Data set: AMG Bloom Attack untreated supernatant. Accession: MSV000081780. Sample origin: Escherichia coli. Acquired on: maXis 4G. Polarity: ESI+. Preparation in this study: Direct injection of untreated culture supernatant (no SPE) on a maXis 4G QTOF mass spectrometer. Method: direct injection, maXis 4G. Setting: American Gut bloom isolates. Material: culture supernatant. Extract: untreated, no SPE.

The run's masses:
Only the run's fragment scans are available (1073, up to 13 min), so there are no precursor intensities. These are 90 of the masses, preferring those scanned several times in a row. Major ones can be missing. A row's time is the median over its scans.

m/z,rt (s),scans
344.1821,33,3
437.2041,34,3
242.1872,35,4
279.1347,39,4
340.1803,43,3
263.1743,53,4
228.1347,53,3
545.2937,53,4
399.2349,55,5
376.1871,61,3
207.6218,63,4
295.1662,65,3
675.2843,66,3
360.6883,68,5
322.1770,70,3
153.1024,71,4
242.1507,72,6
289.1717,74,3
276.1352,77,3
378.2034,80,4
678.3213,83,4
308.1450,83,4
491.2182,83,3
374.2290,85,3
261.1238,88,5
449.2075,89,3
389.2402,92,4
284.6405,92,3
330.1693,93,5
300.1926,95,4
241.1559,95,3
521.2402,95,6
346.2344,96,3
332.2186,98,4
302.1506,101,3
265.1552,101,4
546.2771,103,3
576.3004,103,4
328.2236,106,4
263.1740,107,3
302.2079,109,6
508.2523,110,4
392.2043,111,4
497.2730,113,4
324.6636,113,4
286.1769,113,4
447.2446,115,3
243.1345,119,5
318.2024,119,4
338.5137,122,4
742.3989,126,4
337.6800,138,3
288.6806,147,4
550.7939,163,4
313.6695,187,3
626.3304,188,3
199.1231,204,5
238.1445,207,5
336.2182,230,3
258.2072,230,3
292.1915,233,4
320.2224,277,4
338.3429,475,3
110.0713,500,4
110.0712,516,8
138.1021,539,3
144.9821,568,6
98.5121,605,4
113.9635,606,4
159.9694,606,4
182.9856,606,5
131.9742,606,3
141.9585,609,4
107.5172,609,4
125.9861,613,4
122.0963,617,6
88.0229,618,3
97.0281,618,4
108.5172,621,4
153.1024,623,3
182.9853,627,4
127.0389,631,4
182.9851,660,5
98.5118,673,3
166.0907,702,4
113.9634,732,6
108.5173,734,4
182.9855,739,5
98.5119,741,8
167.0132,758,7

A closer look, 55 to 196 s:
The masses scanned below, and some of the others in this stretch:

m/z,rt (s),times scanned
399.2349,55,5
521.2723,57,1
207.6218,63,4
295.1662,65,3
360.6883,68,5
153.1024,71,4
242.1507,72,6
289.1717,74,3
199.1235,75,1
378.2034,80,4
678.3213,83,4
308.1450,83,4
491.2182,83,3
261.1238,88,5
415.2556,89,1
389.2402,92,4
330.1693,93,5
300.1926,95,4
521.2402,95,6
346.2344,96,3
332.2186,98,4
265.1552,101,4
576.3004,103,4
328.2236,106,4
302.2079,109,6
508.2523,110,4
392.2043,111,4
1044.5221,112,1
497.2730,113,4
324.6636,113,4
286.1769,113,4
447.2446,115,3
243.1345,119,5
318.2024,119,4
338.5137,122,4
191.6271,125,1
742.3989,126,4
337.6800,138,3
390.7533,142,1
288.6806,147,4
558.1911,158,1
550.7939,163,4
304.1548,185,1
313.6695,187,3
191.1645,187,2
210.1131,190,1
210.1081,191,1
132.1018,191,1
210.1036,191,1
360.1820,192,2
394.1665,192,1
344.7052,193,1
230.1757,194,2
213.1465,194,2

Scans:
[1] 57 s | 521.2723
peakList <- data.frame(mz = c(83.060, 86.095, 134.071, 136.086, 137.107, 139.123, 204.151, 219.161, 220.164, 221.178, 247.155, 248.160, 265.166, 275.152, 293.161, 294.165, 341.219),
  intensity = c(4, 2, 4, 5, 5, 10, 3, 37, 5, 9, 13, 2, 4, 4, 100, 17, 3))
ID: Small ions: 139.123 C8H15N2+, 137.107 C8H13N2+. No formula scored well. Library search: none.

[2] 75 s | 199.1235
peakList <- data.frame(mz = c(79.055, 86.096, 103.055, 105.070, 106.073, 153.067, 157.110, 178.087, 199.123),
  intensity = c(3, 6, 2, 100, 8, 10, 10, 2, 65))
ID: Best ion formula, uncertain: C13H15N2+. The call may need more than this one scan. Estimated probability 0.84.
Possible structures (probability):
0.45 1-[(3-methylphenyl)methyl]pyridin-1-ium-2-amine, Cc1cccc(C[n+]2ccccc2N)c1 as [M]+
0.07 1-[(3-methylphenyl)methyl]pyridin-4-imine, Cc1cccc(Cn2ccc(=N)cc2)c1 as [M]+
0.48 something else
Fragment ions:
105.070 C8H9+ (C5H6N2 lost)
199.123 precursor

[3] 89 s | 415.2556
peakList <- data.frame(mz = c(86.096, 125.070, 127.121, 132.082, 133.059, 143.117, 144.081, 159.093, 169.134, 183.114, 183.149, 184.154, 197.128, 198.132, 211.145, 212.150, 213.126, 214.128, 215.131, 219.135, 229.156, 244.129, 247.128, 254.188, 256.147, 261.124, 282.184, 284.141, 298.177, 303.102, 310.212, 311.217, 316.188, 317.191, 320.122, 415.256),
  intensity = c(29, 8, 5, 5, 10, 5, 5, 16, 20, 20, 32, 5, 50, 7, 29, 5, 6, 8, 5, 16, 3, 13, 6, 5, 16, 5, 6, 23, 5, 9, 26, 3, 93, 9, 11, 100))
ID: C19H35N4O6+; most likely C19H34N4O6 as [M+H]+. No structure assigned. Estimated probability 0.90. Class: Polypeptides.
Possible structures for C19H34N4O6 [M+H]+ (probability):
0.07 CC(C)CC(NC(=O)C1CCCN1C(=O)C(N)C(C)C)C(=O)NC(CO)C(=O)O (in silico)
0.05 CCC(C)C(NC(=O)C1CCCN1C(=O)C(N)C(C)C)C(=O)NC(CO)C(=O)O (in silico)
0.88 something else
Fragment ions:
86.096 C5H12N+
125.070 C6H9N2O+
132.082 C9H10N+
143.117 C7H15N2O+
144.081 C10H10N+
169.134 C9H17N2O+
183.149 C10H19N2O+
197.128 C10H17N2O2+
211.145 C11H19N2O2+
219.135 C9H19N2O4+
244.129 C10H18N3O4+
247.128 C10H19N2O5+
298.177 C14H24N3O4+
310.212 C16H28N3O3+
316.188 C14H26N3O5+ (C5H9NO lost)
415.256 precursor

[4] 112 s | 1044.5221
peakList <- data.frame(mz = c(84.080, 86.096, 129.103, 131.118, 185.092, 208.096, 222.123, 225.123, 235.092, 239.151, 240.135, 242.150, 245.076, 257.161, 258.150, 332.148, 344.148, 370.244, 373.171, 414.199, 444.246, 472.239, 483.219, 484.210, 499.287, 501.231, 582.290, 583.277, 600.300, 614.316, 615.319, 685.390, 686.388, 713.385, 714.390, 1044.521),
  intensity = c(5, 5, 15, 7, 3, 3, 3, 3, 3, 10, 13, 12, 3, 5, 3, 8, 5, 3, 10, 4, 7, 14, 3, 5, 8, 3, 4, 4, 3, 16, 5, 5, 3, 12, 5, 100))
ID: Small ions: 131.118 C6H15N2O+, 129.103 C6H13N2O+. No formula scored well. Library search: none.

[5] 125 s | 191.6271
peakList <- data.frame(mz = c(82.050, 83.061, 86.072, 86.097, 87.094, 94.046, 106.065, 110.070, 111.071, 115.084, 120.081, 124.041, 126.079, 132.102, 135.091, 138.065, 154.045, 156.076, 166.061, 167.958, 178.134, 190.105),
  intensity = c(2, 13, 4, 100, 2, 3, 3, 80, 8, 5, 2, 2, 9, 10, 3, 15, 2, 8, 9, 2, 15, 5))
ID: No formula scored well. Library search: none.

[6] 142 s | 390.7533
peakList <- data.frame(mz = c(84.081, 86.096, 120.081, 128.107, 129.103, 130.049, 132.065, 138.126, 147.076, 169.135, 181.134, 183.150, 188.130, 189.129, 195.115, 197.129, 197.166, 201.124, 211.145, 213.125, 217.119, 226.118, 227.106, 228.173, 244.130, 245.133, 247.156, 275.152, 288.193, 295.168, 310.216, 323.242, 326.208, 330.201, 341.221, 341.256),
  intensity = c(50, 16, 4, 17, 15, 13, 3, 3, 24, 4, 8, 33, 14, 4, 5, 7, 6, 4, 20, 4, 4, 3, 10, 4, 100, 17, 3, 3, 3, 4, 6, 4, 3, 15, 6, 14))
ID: Small ions: 147.076 C5H11N2O3+, 130.049 C5H8NO3+, 129.103 C6H13N2O+, 128.107 C7H14NO+, 86.096 C5H12N+, 84.081 C5H10N+. No formula scored well. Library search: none.

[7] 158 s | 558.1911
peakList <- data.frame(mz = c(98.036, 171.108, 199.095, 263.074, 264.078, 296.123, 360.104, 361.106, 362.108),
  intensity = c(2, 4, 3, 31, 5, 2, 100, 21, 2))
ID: Ranked ion formulas (unconfirmed): C27H32N3O8S+ 0.08. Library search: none.

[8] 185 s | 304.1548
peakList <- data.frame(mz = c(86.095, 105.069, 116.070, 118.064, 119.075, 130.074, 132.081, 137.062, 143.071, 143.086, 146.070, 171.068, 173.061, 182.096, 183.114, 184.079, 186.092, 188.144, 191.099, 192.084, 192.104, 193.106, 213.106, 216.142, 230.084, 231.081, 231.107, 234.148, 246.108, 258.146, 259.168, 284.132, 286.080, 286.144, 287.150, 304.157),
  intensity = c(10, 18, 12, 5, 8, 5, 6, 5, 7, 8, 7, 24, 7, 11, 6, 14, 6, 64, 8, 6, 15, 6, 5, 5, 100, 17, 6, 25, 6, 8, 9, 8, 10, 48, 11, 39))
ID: Ion formula C17H22NO4+; adduct and structure open. This scan alone may not settle the call.

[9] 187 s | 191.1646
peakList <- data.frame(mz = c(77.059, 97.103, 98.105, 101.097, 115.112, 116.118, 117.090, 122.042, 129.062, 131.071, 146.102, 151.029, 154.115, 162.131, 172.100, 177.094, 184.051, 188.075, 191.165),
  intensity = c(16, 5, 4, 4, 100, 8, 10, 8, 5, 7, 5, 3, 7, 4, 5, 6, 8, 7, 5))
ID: C10H23O3+; most likely C10H22O3 as [M+H]+. No structure assigned. This scan alone may not settle the call. Estimated probability 0.92.
Possible structures for C10H22O3 [M+H]+ (probability):
0.27 1-(1-butoxypropan-2-yloxy)propan-2-ol, CCCCOCC(C)OCC(C)O
0.73 something else
Fragment ions:
77.059 C3H9O2+
115.112 C7H15O+ (C3H8O2 lost)
191.165 precursor

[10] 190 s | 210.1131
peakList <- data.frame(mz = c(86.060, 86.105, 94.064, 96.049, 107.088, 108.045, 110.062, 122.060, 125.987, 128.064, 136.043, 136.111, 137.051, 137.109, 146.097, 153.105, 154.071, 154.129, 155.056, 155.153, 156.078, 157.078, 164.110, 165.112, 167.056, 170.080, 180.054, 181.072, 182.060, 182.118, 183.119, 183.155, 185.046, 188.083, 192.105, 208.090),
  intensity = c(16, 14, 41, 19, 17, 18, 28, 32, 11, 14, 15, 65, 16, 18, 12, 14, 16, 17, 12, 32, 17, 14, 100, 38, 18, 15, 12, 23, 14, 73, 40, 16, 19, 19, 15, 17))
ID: Ion formula C11H16NO3+; adduct and structure open.

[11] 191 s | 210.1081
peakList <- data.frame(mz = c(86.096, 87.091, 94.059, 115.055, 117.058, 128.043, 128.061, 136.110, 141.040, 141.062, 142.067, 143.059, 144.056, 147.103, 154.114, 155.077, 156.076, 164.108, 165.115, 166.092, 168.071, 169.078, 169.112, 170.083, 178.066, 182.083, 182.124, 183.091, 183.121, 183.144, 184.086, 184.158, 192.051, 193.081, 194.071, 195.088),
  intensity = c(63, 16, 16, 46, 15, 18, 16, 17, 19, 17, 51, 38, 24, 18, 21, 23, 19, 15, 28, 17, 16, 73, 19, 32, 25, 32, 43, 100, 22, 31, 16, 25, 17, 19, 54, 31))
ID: Losses from the precursor: NH3 to 193.081, 3 H2O to 156.076. Small ions: 86.096 C5H12N+. No formula scored well. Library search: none.

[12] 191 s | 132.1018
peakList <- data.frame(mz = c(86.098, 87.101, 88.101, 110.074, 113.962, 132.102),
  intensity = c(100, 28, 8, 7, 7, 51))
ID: Ion formula C6H14NO2+; adduct and structure open. This scan alone may not settle the call.

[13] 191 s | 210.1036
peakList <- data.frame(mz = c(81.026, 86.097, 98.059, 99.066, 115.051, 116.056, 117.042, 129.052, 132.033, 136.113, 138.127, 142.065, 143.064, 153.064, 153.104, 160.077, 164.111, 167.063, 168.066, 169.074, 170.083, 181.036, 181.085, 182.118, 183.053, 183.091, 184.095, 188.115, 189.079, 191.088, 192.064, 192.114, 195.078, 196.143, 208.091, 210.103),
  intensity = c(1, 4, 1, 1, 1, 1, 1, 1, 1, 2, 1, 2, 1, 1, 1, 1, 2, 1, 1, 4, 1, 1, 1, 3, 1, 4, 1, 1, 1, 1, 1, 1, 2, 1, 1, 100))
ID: Best ion formula, uncertain: C13H12N3+.

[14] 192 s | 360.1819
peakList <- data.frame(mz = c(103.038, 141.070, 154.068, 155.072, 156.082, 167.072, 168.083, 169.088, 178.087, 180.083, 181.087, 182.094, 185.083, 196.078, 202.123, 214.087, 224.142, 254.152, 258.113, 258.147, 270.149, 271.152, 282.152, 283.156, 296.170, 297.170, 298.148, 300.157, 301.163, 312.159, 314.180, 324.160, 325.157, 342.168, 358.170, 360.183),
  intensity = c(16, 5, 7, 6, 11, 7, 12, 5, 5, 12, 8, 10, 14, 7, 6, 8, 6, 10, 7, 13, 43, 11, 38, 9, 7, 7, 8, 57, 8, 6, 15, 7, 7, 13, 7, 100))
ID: Losses from the precursor: 2 H2O to 324.160. Small ions: 141.070 C11H9+. No formula scored well. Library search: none.

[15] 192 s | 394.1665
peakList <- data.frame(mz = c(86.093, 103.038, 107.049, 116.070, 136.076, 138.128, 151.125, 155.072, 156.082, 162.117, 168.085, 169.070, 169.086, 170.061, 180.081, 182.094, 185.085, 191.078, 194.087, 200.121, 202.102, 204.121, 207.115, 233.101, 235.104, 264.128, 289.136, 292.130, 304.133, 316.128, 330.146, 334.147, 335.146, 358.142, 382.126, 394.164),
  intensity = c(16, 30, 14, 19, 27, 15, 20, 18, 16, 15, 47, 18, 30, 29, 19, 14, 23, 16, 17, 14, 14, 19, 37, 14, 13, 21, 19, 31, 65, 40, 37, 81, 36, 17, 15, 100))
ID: Best ion formula, uncertain: C23H24NO5+. This scan alone may not settle the call.

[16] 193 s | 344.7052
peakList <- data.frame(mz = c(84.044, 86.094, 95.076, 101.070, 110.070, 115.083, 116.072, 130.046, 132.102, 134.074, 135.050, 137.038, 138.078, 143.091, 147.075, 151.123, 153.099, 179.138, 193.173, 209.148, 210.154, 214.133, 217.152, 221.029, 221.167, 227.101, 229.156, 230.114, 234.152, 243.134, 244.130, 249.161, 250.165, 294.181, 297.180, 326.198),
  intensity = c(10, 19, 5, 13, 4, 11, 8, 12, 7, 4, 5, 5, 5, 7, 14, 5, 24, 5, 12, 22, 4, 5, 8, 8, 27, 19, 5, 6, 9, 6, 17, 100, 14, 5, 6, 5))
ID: Small ions: 132.102 C6H14NO2+, 84.044 C4H6NO+. No formula scored well. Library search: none.

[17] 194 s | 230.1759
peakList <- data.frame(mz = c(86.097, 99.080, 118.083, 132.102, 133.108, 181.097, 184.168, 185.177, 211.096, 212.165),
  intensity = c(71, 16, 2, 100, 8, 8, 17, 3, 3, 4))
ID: C12H24NO3+; most likely C12H23NO3 as [M+H]+. No structure assigned. This scan alone may not settle the call. Estimated probability 0.92.
Fragment ions:
86.097 C5H12N+
99.080 C6H11O+
132.102 C6H14NO2+ (C6H10O lost)
212.165 C12H22NO2+ (H2O lost)

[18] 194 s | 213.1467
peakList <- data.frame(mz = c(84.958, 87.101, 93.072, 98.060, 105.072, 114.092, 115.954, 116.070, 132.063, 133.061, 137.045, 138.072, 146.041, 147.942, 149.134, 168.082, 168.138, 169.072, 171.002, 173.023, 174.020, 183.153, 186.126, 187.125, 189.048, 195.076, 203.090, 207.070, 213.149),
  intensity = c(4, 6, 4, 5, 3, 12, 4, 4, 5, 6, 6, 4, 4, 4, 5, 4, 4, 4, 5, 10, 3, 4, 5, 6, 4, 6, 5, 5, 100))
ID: Small ions: 168.138 C10H18NO+. No formula scored well. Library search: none.

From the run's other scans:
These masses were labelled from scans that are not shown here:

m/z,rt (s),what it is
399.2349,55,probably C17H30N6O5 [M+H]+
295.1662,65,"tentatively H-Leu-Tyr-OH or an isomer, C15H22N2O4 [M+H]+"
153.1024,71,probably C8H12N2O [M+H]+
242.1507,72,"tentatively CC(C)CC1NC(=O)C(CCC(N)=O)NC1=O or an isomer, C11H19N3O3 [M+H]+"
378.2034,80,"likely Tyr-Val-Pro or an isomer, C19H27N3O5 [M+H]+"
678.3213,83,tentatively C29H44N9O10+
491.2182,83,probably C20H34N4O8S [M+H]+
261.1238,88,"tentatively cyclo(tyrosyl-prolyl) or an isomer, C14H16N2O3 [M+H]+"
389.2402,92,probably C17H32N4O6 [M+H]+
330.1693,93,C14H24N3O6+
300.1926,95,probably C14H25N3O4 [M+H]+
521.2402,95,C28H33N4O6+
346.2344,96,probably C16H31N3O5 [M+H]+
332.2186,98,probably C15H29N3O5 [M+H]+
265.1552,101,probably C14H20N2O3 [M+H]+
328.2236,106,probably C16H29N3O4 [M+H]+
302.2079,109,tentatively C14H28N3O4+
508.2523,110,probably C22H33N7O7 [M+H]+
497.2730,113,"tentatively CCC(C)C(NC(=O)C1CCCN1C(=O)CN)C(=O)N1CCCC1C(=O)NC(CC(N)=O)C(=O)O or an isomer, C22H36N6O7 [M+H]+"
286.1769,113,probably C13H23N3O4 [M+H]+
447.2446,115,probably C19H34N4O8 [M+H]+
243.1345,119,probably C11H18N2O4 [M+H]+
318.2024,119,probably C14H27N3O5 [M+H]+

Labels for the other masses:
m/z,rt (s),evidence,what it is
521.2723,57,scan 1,unknown
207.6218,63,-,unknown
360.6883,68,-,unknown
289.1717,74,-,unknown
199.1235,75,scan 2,tentatively C13H15N2+
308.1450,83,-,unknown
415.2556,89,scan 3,probably C19H34N4O6 [M+H]+
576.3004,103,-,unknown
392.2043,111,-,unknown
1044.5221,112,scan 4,unknown
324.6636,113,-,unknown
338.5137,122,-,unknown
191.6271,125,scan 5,unknown
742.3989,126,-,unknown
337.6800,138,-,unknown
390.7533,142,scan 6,unknown
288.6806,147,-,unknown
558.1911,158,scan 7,unknown
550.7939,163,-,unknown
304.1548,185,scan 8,probably C17H22NO4+
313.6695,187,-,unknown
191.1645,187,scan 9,probably C10H22O3 [M+H]+
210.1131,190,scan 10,probably C11H16NO3+
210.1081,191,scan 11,unknown
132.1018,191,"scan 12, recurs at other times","probably C6H14NO2+ (perhaps background, or a peak's tail)"
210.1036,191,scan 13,tentatively C13H12N3+
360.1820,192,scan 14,unknown
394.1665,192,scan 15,tentatively C23H24NO5+
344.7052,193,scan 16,unknown
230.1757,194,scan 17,probably C12H23NO3 [M+H]+
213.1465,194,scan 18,unknown